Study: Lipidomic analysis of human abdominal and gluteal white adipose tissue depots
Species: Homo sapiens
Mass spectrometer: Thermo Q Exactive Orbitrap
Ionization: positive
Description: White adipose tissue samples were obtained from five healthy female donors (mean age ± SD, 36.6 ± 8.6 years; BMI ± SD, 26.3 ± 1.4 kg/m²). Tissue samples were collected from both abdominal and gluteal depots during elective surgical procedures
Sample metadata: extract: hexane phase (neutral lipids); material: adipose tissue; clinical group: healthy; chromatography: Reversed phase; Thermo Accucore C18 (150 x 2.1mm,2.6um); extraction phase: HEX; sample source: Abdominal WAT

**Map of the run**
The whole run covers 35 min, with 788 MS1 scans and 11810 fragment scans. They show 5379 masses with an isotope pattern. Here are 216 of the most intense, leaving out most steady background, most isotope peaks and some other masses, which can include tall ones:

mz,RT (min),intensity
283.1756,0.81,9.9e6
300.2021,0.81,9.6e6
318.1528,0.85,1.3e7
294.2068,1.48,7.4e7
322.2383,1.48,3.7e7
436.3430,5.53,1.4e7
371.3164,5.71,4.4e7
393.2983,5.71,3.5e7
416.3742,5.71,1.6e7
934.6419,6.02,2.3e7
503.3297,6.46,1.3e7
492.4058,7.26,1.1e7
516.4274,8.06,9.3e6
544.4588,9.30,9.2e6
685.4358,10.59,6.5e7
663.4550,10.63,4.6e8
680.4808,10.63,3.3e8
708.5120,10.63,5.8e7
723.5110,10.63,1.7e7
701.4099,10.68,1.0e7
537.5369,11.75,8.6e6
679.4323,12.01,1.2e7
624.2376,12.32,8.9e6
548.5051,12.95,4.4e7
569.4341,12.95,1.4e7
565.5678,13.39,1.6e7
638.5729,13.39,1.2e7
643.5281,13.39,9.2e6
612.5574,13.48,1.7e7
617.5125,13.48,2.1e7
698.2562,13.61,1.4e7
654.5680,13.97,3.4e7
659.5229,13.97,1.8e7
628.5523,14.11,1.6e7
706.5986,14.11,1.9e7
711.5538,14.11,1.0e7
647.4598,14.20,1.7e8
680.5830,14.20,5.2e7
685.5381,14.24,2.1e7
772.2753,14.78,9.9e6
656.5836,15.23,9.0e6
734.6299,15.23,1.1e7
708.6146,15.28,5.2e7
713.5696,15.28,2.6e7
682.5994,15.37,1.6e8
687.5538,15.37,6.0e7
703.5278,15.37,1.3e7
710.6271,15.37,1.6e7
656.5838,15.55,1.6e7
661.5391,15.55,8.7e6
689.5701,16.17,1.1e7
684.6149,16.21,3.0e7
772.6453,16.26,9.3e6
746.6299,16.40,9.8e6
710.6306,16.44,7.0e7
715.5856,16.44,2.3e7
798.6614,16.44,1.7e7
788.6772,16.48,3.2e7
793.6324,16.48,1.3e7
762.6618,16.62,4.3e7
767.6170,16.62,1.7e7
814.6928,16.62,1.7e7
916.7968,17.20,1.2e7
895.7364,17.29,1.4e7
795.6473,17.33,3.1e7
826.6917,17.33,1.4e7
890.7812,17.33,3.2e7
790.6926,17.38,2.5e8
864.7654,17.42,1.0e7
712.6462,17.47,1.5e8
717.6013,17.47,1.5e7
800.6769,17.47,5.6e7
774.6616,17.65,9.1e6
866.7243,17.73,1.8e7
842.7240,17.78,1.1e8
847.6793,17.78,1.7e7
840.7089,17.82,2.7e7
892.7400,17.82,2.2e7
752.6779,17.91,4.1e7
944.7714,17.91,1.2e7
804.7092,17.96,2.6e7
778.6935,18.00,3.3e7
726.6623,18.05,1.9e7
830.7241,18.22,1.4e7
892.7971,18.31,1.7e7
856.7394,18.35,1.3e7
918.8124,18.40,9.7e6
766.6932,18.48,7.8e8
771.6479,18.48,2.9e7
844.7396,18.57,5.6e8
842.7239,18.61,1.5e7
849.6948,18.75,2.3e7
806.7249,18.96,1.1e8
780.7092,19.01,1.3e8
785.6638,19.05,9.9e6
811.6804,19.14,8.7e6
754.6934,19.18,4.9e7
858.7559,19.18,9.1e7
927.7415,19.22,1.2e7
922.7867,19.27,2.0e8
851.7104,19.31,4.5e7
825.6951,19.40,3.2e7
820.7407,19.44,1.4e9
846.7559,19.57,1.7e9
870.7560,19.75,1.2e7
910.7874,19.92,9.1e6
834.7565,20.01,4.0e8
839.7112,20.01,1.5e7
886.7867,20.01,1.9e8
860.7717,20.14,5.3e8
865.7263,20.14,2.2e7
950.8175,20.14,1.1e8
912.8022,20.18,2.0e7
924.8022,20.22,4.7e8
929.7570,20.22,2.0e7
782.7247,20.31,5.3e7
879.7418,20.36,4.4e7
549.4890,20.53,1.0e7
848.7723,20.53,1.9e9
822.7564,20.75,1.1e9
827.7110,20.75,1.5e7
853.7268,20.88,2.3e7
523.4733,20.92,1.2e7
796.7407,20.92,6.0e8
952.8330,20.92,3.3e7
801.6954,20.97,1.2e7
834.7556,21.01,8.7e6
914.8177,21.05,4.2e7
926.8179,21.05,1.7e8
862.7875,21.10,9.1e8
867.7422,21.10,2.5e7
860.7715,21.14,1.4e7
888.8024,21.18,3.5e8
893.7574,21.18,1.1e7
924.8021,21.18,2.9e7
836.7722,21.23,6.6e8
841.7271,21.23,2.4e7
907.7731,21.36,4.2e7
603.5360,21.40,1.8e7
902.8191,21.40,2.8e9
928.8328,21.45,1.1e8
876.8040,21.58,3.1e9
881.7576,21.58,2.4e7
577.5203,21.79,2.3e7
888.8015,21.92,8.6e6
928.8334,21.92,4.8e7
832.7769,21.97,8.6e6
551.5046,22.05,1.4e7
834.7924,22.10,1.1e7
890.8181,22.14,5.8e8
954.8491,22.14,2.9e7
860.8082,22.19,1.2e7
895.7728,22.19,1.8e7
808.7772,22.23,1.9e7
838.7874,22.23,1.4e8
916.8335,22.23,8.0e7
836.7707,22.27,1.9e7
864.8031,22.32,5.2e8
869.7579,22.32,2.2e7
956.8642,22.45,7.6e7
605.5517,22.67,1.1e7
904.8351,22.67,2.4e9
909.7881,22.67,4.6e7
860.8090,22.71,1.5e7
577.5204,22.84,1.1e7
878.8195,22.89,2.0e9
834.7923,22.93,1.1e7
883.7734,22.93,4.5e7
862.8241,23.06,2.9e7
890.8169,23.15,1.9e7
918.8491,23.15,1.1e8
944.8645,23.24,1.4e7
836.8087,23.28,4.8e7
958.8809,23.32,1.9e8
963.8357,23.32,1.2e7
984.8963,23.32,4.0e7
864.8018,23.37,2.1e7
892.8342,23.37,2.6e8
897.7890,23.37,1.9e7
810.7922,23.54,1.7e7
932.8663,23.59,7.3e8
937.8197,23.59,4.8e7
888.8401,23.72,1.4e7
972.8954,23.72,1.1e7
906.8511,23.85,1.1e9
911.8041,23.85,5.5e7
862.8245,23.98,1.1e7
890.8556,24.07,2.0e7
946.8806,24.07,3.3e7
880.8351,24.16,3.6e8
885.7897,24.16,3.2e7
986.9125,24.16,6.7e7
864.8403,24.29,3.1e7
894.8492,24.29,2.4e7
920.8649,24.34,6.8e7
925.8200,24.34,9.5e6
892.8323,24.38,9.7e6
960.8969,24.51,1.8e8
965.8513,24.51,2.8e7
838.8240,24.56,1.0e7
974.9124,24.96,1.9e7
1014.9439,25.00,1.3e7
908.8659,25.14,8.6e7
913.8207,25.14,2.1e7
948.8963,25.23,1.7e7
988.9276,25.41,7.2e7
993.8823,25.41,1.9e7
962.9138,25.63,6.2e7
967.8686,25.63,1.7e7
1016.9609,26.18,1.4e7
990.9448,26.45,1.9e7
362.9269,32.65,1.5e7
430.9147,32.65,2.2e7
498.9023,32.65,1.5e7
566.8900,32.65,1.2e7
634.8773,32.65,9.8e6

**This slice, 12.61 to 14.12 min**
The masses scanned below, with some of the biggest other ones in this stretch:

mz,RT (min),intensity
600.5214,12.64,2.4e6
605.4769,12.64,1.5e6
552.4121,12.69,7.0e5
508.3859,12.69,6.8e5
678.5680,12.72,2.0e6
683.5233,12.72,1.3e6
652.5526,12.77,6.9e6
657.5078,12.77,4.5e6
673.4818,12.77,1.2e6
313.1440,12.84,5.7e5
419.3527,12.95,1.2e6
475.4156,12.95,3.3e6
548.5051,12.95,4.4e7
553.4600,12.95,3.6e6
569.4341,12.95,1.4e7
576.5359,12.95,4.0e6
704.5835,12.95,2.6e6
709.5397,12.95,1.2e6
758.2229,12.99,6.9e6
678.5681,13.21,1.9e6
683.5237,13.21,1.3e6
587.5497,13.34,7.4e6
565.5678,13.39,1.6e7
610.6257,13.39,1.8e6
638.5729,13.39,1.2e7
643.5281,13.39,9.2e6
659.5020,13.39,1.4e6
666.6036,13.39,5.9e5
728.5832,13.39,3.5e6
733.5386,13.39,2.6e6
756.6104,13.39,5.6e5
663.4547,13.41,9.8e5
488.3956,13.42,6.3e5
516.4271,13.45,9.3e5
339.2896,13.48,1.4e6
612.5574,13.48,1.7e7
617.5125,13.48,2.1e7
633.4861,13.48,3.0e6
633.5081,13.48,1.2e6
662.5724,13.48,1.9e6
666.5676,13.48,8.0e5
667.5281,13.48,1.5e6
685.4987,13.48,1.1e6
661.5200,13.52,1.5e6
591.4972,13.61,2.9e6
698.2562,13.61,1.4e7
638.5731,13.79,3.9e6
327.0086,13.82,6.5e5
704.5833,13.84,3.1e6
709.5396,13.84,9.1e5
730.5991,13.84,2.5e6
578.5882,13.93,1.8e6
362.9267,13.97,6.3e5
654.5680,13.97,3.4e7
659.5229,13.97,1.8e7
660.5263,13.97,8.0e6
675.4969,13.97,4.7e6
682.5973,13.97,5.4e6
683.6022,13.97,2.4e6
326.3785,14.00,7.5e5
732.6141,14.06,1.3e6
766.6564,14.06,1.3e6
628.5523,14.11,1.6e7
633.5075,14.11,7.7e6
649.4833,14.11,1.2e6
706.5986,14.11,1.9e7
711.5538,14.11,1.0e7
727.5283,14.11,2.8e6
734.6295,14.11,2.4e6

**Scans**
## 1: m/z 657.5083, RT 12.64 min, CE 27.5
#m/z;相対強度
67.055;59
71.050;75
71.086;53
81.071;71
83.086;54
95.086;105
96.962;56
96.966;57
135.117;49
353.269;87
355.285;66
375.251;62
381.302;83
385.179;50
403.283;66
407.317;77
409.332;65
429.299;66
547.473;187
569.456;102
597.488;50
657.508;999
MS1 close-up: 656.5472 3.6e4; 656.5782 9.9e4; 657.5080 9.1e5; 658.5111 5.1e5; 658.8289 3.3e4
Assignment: Ion formula probably C39H70NaO6+. (p = 0.66).
Assigned peaks: 67.055 = C5H7+ | 71.050 = C4H7O+ | 71.086 = C5H11+ | 81.071 = C6H9+ | 83.086 = C6H11+ | 95.086 = C7H11+ | 353.269 = C19H38NaO4+ | 381.302 = C23H41O4+ | 403.283 = C23H40NaO4+ | 407.317 = C25H43O4+ | 429.299 = C25H42NaO4+ | 569.456 = C35H62NaO4+ loss of C4H8O2 | 597.488 = C37H66NaO4+ loss of C2H4O2 | 657.508 = precursor

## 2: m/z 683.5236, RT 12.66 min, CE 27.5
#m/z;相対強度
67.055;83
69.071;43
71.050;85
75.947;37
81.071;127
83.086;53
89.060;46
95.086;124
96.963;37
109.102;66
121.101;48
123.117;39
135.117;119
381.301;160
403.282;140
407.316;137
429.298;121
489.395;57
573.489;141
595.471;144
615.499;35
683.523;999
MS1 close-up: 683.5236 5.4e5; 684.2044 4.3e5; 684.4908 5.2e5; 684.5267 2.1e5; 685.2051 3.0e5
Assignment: C41H72NaO6+; most likely C41H72O6 as [M+Na]+. No structure assigned. (p = 0.89). Class: Glycerolipids.
Assigned peaks: 67.055 = C5H7+ | 69.071 = C5H9+ | 71.050 = C4H7O+ | 81.071 = C6H9+ | 83.086 = C6H11+ | 95.086 = C7H11+ | 109.102 = C8H13+ | 595.471 = C37H64NaO4+ loss of C4H8O2 | 683.523 = precursor

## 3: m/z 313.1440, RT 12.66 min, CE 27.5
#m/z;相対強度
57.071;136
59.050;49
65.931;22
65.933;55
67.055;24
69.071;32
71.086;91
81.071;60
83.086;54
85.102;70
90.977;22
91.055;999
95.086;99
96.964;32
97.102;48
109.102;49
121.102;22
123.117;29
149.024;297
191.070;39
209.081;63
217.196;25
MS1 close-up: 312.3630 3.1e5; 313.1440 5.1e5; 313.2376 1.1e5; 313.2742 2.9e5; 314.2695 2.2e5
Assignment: Likely Benzyl butyl phthalate, CCCCOC(=O)c1ccccc1C(=O)OCc1ccccc1 or a close isomer (C19H20O4, [M+H]+). (p = 0.88) Class: Benzene and substituted derivatives. The spectrum may be mixed.
Assigned peaks: 57.071 = C4H9+ | 59.050 = C3H7O+ | 71.086 = C5H11+ | 81.071 = C6H9+ | 83.086 = C6H11+ | 85.102 = C6H13+ | 91.055 = C7H7+ | 95.086 = C7H11+ | 97.102 = C7H13+ | 109.102 = C8H13+ | 149.024 = C8H5O3+ | 209.081 = C11H13O4+

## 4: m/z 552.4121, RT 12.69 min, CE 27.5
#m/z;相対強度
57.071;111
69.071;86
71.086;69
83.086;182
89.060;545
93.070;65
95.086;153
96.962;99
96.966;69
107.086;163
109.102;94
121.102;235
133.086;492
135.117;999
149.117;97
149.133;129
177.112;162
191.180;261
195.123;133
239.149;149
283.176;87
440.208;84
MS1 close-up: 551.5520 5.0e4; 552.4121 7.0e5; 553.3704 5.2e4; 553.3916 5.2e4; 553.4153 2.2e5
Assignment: Ion formula probably C28H58NO9+. (p = 0.64).
Assigned peaks: 57.071 = C4H9+ | 69.071 = C5H9+ | 71.086 = C5H11+ | 83.086 = C6H11+ | 89.060 = C4H9O2+ | 93.070 = C7H9+ | 95.086 = C7H11+ | 107.086 = C8H11+ | 109.102 = C8H13+ | 133.086 = C6H13O3+ | 149.117 = C7H17O3+ | 149.133 = C11H17+ | 177.112 = C8H17O4+ | 191.180 = C14H23+ | 195.123 = C8H19O5+ | 283.176 = C12H27O7+

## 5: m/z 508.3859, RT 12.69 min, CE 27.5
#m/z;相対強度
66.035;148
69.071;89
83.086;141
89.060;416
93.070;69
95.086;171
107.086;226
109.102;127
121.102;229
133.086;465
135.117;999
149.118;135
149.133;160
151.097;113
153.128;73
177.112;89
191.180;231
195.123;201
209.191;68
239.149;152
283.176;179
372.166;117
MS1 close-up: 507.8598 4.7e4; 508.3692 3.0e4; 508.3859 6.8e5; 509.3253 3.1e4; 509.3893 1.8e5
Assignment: C26H54NO8+; most likely C26H50O8 as [M+NH4]+. No structure assigned. (p = 0.77).
Assigned peaks: 69.071 = C5H9+ | 83.086 = C6H11+ | 89.060 = C4H9O2+ | 93.070 = C7H9+ | 95.086 = C7H11+ | 107.086 = C8H11+ | 109.102 = C8H13+ | 133.086 = C6H13O3+ | 149.118 = C7H17O3+ | 149.133 = C11H17+ | 151.097 = C6H15O4+ | 153.128 = C10H17O+ | 177.112 = C8H17O4+ | 191.180 = C14H23+ | 195.123 = C8H19O5+ | 209.191 = C14H25O+ | 283.176 = C12H27O7+

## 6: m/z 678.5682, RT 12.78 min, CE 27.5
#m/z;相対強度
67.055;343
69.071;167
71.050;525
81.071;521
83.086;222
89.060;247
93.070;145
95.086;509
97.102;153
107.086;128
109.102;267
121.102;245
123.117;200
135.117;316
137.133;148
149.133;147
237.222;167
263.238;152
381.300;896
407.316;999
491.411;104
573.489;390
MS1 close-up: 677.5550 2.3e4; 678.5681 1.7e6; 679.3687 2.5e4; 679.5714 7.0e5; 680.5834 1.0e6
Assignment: Comes out with scan 2, and together they fit one molecule, C41H72O6, as [M+Na]+ there and [M+NH4]+ here. That would make the ion C41H76NO6+.
Assigned peaks: 67.055 = C5H7+ | 69.071 = C5H9+ | 71.050 = C4H7O+ | 81.071 = C6H9+ | 83.086 = C6H11+ | 93.070 = C7H9+ | 95.086 = C7H11+ | 97.102 = C7H13+ | 107.086 = C8H11+ | 109.102 = C8H13+ | 137.133 = C10H17+ | 149.133 = C11H17+ | 237.222 = C16H29O+ | 263.238 = C18H31O+ | 407.316 = C25H43O4+ | 491.411 = C31H55O4+ | 573.489 = C37H65O4+

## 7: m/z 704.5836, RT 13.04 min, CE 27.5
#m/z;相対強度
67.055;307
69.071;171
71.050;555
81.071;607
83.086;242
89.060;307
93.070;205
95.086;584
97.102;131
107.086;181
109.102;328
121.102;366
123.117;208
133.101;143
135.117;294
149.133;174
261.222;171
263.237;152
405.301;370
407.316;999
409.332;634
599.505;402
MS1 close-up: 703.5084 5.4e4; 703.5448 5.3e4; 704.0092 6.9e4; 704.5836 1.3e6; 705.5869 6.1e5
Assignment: C43H78NO6+; most likely C43H74O6 as [M+NH4]+. No structure assigned. (p = 0.98). Class: Glycerolipids.
Assigned peaks: 67.055 = C5H7+ | 69.071 = C5H9+ | 71.050 = C4H7O+ | 81.071 = C6H9+ | 83.086 = C6H11+ | 93.070 = C7H9+ | 95.086 = C7H11+ | 97.102 = C7H13+ | 107.086 = C8H11+ | 109.102 = C8H13+ | 133.101 = C10H13+ | 149.133 = C11H17+ | 261.222 = C18H29O+ | 405.301 = C25H41O4+ | 407.316 = C25H43O4+ | 409.332 = C25H45O4+ | 599.505 = C39H67O4+

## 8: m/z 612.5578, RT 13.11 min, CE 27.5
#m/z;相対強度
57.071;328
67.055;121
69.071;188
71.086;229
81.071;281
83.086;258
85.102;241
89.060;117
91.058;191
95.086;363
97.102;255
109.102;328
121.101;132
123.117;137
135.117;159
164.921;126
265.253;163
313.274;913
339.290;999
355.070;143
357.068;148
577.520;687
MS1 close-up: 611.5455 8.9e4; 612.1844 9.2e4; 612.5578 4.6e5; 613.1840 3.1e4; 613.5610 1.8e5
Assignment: Level 3: DG 16:0_18:1 | C37H70O5 | [M+NH4]+.
Assigned peaks: 57.071 = C4H9+ | 67.055 = C5H7+ | 69.071 = C5H9+ | 71.086 = C5H11+ | 81.071 = C6H9+ | 83.086 = C6H11+ | 85.102 = C6H13+ | 95.086 = C7H11+ | 97.102 = C7H13+ | 109.102 = C8H13+ | 265.253 = C18H33O+

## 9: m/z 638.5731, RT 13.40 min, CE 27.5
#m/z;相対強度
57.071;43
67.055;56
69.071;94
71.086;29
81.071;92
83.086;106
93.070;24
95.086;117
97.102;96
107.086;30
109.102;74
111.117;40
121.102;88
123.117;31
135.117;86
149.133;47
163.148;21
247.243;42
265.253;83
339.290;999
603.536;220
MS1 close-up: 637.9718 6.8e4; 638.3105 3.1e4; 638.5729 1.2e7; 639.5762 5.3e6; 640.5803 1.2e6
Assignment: diacylglycerol; DG 18:1_18:1; C39H72O5; [M+NH4]+.
Assigned peaks: 57.071 = C4H9+ | 67.055 = C5H7+ | 69.071 = C5H9+ | 81.071 = C6H9+ | 83.086 = C6H11+ | 95.086 = C7H11+ | 97.102 = C7H13+ | 109.102 = C8H13+ | 149.133 = C11H17+ | 247.243 = C18H31+ | 265.253 = C18H33O+ | 339.290 = C21H39O3+ | 603.536 = C39H71O4+ loss of H2O + NH3

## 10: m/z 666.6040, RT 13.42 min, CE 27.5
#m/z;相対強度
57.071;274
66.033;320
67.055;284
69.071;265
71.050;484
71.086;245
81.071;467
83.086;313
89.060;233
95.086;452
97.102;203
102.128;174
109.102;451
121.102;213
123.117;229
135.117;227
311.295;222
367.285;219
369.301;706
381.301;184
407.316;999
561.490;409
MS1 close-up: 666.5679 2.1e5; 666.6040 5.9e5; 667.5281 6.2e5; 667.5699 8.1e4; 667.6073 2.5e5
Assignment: Ion formula probably C41H80NO5+. (p = 0.77).
Assigned peaks: 57.071 = C4H9+ | 67.055 = C5H7+ | 69.071 = C5H9+ | 71.050 = C4H7O+ | 71.086 = C5H11+ | 81.071 = C6H9+ | 83.086 = C6H11+ | 95.086 = C7H11+ | 97.102 = C7H13+ | 109.102 = C8H13+ | 311.295 = C20H39O2+ | 367.285 = C22H39O4+ | 369.301 = C22H41O4+ | 381.301 = C23H41O4+

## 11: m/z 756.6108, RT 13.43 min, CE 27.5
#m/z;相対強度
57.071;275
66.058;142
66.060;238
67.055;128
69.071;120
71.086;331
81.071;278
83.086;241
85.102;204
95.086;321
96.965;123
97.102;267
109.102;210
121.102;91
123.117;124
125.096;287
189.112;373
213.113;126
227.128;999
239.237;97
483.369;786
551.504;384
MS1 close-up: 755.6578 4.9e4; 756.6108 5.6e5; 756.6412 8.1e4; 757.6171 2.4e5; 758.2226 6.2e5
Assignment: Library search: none. Tentative formulas, best first: C42H82N3O8+ 0.09. Small ions: 125.096 C8H13O+, 109.102 C8H13+, 97.102 C7H13+, 95.086 C7H11+, 85.102 C6H13+, 83.086 C6H11+, 81.071 C6H9+, 71.086 C5H11+, 69.071 C5H9+, 67.055 C5H7+.

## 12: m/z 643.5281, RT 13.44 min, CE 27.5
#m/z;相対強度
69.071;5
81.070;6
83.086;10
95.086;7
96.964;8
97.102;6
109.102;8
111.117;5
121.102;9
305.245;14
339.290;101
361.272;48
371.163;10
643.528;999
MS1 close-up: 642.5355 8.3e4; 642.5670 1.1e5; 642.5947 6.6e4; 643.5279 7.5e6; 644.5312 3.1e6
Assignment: Comes out with scan 9, and the two masses fit one molecule, C39H72O5, as [M+NH4]+ there and [M+Na]+ here. So this ion is probably C39H72NaO5+.
Assigned peaks: 69.071 = C5H9+ | 81.070 = C6H9+ | 83.086 = C6H11+ | 95.086 = C7H11+ | 97.102 = C7H13+ | 109.102 = C8H13+ | 111.117 = C8H15+ | 339.290 = C19H40NaO3+ | 643.528 = precursor

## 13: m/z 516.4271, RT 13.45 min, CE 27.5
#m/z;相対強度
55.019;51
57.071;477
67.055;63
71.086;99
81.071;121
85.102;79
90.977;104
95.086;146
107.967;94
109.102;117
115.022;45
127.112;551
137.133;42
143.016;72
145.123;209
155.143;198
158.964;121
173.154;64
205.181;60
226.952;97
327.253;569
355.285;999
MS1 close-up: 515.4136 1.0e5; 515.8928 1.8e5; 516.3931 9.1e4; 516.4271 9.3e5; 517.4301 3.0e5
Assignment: Ion formula C29H58NO6+; adduct and structure open. (p = 1.00). Class: Glycerolipids.
Assigned peaks: 55.019 = C3H3O+ | 57.071 = C4H9+ | 67.055 = C5H7+ | 71.086 = C5H11+ | 81.071 = C6H9+ | 85.102 = C6H13+ | 95.086 = C7H11+ | 109.102 = C8H13+ | 127.112 = C8H15O+ | 137.133 = C10H17+ | 145.123 = C8H17O2+ | 155.143 = C10H19O+ | 173.154 = C10H21O2+ | 205.181 = C11H25O3+

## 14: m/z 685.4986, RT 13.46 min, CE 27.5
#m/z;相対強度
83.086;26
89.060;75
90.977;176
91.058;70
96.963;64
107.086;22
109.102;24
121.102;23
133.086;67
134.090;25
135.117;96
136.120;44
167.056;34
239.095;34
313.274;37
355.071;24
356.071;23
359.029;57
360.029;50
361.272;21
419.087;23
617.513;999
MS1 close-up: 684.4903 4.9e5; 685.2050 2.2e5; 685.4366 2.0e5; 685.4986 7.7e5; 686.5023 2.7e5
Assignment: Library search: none. Tentative formulas, best first: C35H70N2NaO9+ 0.23. Small ions: 133.086 C6H13O3+, 89.060 C4H9O2+.

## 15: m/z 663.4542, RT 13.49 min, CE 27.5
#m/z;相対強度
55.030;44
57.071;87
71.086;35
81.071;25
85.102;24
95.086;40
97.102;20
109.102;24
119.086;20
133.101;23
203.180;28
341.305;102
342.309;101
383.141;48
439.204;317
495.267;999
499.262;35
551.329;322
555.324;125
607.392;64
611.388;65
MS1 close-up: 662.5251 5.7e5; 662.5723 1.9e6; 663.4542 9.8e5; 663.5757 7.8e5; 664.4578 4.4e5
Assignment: [M+H]+ of C42H63O4P, probably Tris(2,4-di-tert-butylphenyl)phosphate, CC(C)(C)c1ccc(OP(=O)(Oc2ccc(C(C)(C)C)cc2C(C)(C)C)Oc2ccc(C(C)(C)C)cc2C(C)(C)C)c(C(C)(C)C)c1. (p = 0.75).
Assigned peaks: 57.071 = C4H9+ (*C(C)(C)C) | 95.086 = C7H11+ | 439.204 = C26H32O4P+ | 495.267 = C30H40O4P+ | 551.329 = C34H48O4P+ | 607.392 = C38H56O4P+ loss of C4H8
Possible structures for C42H63O4P [M+H]+ (probability): 75% Tris(2,4-di-tert-butylphenyl)phosphate, CC(C)(C)c1ccc(OP(=O)(Oc2ccc(C(C)(C)C)cc2C(C)(C)C)Oc2ccc(C(C)(C)C)cc2C(C)(C)C)c(C(C)(C)C)c1 | 4% tris(3,5-ditert-butylphenyl) phosphate, CC(C)(C)c1cc(OP(=O)(Oc2cc(C(C)(C)C)cc(C(C)(C)C)c2)Oc2cc(C(C)(C)C)cc(C(C)(C)C)c2)cc(C(C)(C)C)c1 | 21% something else

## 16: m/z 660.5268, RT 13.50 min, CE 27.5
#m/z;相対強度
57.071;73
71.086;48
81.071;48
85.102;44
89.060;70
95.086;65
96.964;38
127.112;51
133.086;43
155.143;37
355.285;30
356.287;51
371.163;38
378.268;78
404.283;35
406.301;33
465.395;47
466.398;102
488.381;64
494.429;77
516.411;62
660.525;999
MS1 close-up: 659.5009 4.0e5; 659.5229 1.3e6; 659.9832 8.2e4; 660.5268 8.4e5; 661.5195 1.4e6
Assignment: Ion formula probably C39H72NaO6+. (p = 0.86) Class: Glycerolipids. What was isolated is the M+1 isotope of that ion.

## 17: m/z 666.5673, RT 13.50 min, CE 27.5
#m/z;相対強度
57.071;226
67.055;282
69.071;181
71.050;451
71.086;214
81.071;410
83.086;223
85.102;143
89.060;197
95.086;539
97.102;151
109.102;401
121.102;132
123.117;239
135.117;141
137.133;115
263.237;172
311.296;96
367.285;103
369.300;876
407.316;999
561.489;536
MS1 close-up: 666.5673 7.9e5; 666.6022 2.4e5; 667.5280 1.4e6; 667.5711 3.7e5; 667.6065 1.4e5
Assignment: C40H76NO6+; most likely C40H72O6 as [M+NH4]+. No structure assigned. (p = 0.97). Class: Glycerolipids.
Assigned peaks: 57.071 = C4H9+ | 67.055 = C5H7+ | 69.071 = C5H9+ | 71.050 = C4H7O+ | 71.086 = C5H11+ | 81.071 = C6H9+ | 83.086 = C6H11+ | 85.102 = C6H13+ | 95.086 = C7H11+ | 97.102 = C7H13+ | 109.102 = C8H13+ | 137.133 = C10H17+ | 263.237 = C18H31O+ | 311.296 = C20H39O2+ | 407.316 = C25H43O4+ | 561.489 = C36H65O4+

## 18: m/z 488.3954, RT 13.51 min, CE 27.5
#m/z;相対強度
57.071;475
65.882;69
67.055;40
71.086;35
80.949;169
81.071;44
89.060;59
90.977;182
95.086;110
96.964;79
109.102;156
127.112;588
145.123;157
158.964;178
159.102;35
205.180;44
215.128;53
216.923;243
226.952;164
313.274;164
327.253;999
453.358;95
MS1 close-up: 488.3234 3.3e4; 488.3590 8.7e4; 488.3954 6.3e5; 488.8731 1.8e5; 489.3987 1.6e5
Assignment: Ion formula C27H54NO6+; adduct and structure open.

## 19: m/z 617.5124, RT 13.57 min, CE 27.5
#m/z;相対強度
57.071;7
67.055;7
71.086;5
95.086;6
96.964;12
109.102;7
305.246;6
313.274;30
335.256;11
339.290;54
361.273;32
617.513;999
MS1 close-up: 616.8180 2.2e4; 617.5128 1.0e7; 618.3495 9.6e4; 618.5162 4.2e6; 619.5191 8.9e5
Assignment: This mass peaks at the same time as that of scan 8, and the two masses fit one molecule, C37H70O5, as [M+NH4]+ there and [M+Na]+ here. That would make the ion C37H70NaO5+.
Assigned peaks: 57.071 = C4H9+ | 67.055 = C5H7+ | 71.086 = C5H11+ | 95.086 = C7H11+ | 109.102 = C8H13+ | 305.246 = C18H34NaO2+ | 339.290 = C19H40NaO3+ | 361.273 = C21H38NaO3+ | 617.513 = precursor

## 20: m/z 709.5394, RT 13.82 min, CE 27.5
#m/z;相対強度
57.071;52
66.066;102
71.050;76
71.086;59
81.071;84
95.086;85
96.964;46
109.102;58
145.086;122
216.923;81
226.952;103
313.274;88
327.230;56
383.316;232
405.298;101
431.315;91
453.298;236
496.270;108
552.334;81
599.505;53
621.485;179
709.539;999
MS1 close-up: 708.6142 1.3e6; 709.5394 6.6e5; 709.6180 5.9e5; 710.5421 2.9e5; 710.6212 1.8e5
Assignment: Ion formula probably C43H74NaO6+.
Assigned peaks: 57.071 = C4H9+ | 71.050 = C4H7O+ | 71.086 = C5H11+ | 81.071 = C6H9+ | 95.086 = C7H11+ | 109.102 = C8H13+ | 145.086 = C7H13O3+ | 327.230 = C20H32NaO2+ | 431.315 = C25H44NaO4+ | 453.298 = C27H42NaO4+ | 709.539 = precursor

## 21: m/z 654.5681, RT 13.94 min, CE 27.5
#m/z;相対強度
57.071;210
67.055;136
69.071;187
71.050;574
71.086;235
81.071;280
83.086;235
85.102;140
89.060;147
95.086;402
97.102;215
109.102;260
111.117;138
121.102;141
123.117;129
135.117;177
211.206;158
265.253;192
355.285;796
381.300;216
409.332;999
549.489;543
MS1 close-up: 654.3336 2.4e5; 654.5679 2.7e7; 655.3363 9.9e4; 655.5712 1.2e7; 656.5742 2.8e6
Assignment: C39H76NO6+; most likely C39H72O6 as [M+NH4]+. No structure assigned. (p = 0.99). Class: Glycerolipids.
Assigned peaks: 57.071 = C4H9+ | 67.055 = C5H7+ | 69.071 = C5H9+ | 71.050 = C4H7O+ | 71.086 = C5H11+ | 81.071 = C6H9+ | 83.086 = C6H11+ | 85.102 = C6H13+ | 95.086 = C7H11+ | 97.102 = C7H13+ | 109.102 = C8H13+ | 111.117 = C8H15+ | 211.206 = C14H27O+ | 409.332 = C25H45O4+ | 549.489 = C35H65O4+

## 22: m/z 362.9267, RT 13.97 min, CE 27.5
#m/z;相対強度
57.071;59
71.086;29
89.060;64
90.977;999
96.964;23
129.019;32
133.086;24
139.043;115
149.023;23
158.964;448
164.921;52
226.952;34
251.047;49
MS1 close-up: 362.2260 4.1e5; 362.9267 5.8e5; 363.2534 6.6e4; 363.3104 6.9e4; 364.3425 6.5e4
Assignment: Likely salt cluster ion. (p = 0.94)

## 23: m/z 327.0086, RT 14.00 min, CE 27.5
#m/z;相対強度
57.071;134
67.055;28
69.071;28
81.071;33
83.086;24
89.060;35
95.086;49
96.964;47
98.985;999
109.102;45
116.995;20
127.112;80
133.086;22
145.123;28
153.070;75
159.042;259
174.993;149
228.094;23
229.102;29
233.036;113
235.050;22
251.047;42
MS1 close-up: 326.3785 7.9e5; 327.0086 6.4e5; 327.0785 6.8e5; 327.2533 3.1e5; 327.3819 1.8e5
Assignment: Ion formula probably C9H19Cl3O4P+. (p = 0.88) Class: Organic phosphoric acids and derivatives. The spectrum may be mixed.
Assigned peaks: 57.071 = C4H9+ | 95.086 = C7H11+ | 109.102 = C8H13+ | 127.112 = C8H15O+

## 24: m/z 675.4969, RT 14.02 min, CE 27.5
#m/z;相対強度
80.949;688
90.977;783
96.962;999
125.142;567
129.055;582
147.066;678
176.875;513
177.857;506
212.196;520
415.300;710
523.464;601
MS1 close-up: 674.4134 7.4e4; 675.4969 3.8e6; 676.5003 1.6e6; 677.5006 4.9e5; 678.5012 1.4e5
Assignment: Comes out with scan 21, and together they fit one molecule, C39H72O6, as [M+NH4]+ there and [M+K]+ here. That would make the ion C39H72KO6+.

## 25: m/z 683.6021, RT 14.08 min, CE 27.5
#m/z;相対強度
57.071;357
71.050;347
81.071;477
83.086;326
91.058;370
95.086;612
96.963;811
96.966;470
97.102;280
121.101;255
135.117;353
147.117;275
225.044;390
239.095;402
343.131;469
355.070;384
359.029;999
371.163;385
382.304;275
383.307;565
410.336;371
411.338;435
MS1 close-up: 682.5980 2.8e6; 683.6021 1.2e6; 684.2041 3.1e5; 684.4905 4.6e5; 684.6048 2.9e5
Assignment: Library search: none. Formula: undetermined. Small ions: 97.102 C7H13+, 95.086 C7H11+, 83.086 C6H11+, 81.071 C6H9+, 71.050 C4H7O+, 57.071 C4H9+.

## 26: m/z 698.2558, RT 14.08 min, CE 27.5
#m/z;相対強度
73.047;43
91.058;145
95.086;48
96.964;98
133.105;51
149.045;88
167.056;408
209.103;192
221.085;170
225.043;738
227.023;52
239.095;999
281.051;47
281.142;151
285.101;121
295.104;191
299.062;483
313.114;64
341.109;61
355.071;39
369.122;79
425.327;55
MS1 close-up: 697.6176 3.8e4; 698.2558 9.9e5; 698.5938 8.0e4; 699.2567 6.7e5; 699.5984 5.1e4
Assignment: Likely siloxane background ion. (p = 0.95)

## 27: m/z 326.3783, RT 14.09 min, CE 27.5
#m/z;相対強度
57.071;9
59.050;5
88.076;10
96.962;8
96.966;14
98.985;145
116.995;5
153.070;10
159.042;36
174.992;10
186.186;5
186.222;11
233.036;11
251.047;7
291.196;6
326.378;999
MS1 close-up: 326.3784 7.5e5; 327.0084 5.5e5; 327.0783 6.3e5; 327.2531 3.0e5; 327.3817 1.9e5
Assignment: Ion formula probably C22H48N+.

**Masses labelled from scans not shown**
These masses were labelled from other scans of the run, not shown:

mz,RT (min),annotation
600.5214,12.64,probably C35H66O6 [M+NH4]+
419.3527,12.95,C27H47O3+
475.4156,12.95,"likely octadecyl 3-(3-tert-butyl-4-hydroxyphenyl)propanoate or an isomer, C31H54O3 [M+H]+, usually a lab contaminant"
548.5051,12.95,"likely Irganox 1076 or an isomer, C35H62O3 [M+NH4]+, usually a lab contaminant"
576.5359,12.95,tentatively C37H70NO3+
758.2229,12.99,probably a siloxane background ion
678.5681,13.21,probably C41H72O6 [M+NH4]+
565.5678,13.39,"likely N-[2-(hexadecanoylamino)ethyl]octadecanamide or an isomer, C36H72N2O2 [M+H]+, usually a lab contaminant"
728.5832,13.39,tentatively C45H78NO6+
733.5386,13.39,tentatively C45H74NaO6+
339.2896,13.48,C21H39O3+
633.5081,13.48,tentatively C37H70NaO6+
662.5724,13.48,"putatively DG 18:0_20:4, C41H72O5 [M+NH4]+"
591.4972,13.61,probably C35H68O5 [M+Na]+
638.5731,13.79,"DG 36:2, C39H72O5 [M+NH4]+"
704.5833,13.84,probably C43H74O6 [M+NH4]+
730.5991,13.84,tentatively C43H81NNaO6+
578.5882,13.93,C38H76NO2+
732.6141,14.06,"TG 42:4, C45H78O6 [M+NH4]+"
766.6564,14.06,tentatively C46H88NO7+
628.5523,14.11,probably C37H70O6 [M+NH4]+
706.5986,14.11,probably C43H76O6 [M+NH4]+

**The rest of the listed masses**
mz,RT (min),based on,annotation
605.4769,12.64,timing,probably [M+Na]+ of the molecule that gives 600.5214 (C35H66O6)
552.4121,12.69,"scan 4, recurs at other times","tentatively C28H58NO9+ (perhaps background, or a peak's tail)"
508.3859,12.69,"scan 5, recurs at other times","probably C26H50O8 [M+NH4]+ (perhaps background, or a peak's tail)"
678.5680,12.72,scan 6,probably C41H72O6 [M+NH4]+
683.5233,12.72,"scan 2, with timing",probably [M+Na]+ of the molecule that gives 678.5680 (C41H72O6)
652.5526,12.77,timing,probably [M+NH4]+ of the molecule that gives 657.5078 (tentatively C39H70O6)
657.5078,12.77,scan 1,"tentatively C39H70NaO6+, which with 652.5526 and 673.4818 fits [M+Na]+ of C39H70O6"
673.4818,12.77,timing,probably [M+K]+ of the molecule that gives 657.5078 (tentatively C39H70O6)
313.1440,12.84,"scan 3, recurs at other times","likely Benzyl butyl phthalate or an isomer, C19H20O4 [M+H]+ (the spectrum may be mixed), usually a lab contaminant (perhaps background, or a peak's tail)"
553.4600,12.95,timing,"probably [M+Na]+ of the molecule that gives 548.5051 (likely Irganox 1076 or an isomer), usually a lab contaminant"
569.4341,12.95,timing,"probably [M+K]+ of the molecule that gives 548.5051 (likely Irganox 1076 or an isomer), usually a lab contaminant"
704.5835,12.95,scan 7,probably C43H74O6 [M+NH4]+
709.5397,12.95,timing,probably [M+Na]+ of the molecule that gives 704.5835 (C43H74O6)
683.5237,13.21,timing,probably [M+Na]+ of the molecule that gives 678.5681 (C41H72O6)
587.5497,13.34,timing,"probably [M+Na]+ of the molecule that gives 565.5678 (likely N-[2-(hexadecanoylamino)ethyl]octadecanamide or an isomer), usually a lab contaminant"
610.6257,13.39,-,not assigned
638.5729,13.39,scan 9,"DG 18:1_18:1, C39H72O5 [M+NH4]+"
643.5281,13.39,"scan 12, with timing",probably [M+Na]+ of the molecule that gives 638.5729 (DG 18:1_18:1)
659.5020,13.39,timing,probably [M+K]+ of the molecule that gives 638.5729 (DG 18:1_18:1)
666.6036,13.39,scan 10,tentatively C41H80NO5+
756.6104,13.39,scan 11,not assigned
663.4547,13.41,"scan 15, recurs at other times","likely Tris(2,4-di-tert-butylphenyl)phosphate, C42H63O4P [M+H]+, usually a lab contaminant (perhaps background, or a peak's tail)"
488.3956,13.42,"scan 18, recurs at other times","probably C27H54NO6+ (perhaps background, or a peak's tail)"
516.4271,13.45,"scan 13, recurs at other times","C29H58NO6+ (perhaps background, or a peak's tail)"
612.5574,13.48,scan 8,"DG 16:0_18:1, C37H70O5 [M+NH4]+"
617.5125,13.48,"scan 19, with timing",probably [M+Na]+ of the molecule that gives 612.5574 (DG 16:0_18:1)
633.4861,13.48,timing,probably [M+K]+ of the molecule that gives 612.5574 (DG 16:0_18:1)
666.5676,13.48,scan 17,probably C40H72O6 [M+NH4]+
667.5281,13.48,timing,probably [M+Na]+ of the molecule that gives 662.5724 (putatively DG 18:0_20:4)
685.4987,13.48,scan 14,not assigned
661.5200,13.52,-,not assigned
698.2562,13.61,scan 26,probably a siloxane background ion
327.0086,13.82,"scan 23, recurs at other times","tentatively C9H19Cl3O4P+ (the spectrum may be mixed) (perhaps background, or a peak's tail)"
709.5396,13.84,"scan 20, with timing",probably [M+Na]+ of the molecule that gives 704.5833 (C43H74O6)
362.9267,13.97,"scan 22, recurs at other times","probably a salt cluster ion (perhaps background, or a peak's tail)"
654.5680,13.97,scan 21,probably C39H72O6 [M+NH4]+
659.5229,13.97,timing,probably [M+Na]+ of the molecule that gives 654.5680 (C39H72O6)
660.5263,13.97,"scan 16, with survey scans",probably an isotope peak of 659.5229
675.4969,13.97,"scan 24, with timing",probably [M+K]+ of the molecule that gives 654.5680 (C39H72O6)
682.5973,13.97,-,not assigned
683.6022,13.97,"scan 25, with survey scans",probably an isotope peak of 682.5973
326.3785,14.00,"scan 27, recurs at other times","tentatively C22H48N+ (perhaps background, or a peak's tail)"
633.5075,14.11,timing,probably [M+Na]+ of the molecule that gives 628.5523 (C37H70O6)
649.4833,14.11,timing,probably [M+K]+ of the molecule that gives 628.5523 (C37H70O6)
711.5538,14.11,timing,probably [M+Na]+ of the molecule that gives 706.5986 (C43H76O6)
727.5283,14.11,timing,probably [M+K]+ of the molecule that gives 706.5986 (C43H76O6)
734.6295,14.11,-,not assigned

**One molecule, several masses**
- At 12.64 min, 2 masses probably come from one molecule, C35H66O6: 600.5214 [M+NH4]+ and 605.4769 [M+Na]+.
- At 12.72 min, 2 masses probably come from one molecule, C41H72O6: 678.5680 [M+NH4]+ and 683.5233 [M+Na]+.
- At 12.77 min, 3 masses probably come from one molecule, C39H70O6: 657.5078 [M+Na]+, 652.5526 [M+NH4]+ and 673.4818 [M+K]+.
- At 12.95 min, 3 masses probably come from one molecule, likely Irganox 1076 or an isomer (C35H62O3), usually a lab contaminant: 548.5051 [M+NH4]+, 553.4600 [M+Na]+ and 569.4341 [M+K]+.
- At 12.95 min, 2 masses probably come from one molecule, C43H74O6: 704.5835 [M+NH4]+ and 709.5397 [M+Na]+.
- At 13.21 min, 2 masses probably come from one molecule, C41H72O6: 678.5681 [M+NH4]+ and 683.5237 [M+Na]+.
- At 13.39 min, 3 masses probably come from one molecule, DG 18:1_18:1 (C39H72O5): 638.5729 [M+NH4]+, 643.5281 [M+Na]+ and 659.5020 [M+K]+.
- At 13.39 min, 2 masses probably come from one molecule, likely N-[2-(hexadecanoylamino)ethyl]octadecanamide or an isomer (C36H72N2O2), usually a lab contaminant: 565.5678 [M+H]+ and 587.5497 [M+Na]+.
- At 13.48 min, 3 masses probably come from one molecule, DG 16:0_18:1 (C37H70O5): 612.5574 [M+NH4]+, 617.5125 [M+Na]+ and 633.4861 [M+K]+.
- At 13.48 min, 2 masses probably come from one molecule, putatively DG 18:0_20:4 (C41H72O5): 662.5724 [M+NH4]+ and 667.5281 [M+Na]+.
- At 13.84 min, 2 masses probably come from one molecule, C43H74O6: 704.5833 [M+NH4]+ and 709.5396 [M+Na]+.
- At 13.97 min, 3 masses probably come from one molecule, C39H72O6: 654.5680 [M+NH4]+, 659.5229 [M+Na]+ and 675.4969 [M+K]+.
- At 14.11 min, 3 masses probably come from one molecule, C43H76O6: 706.5986 [M+NH4]+, 711.5538 [M+Na]+ and 727.5283 [M+K]+.
- At 14.11 min, 3 masses probably come from one molecule, C37H70O6: 628.5523 [M+NH4]+, 633.5075 [M+Na]+ and 649.4833 [M+K]+.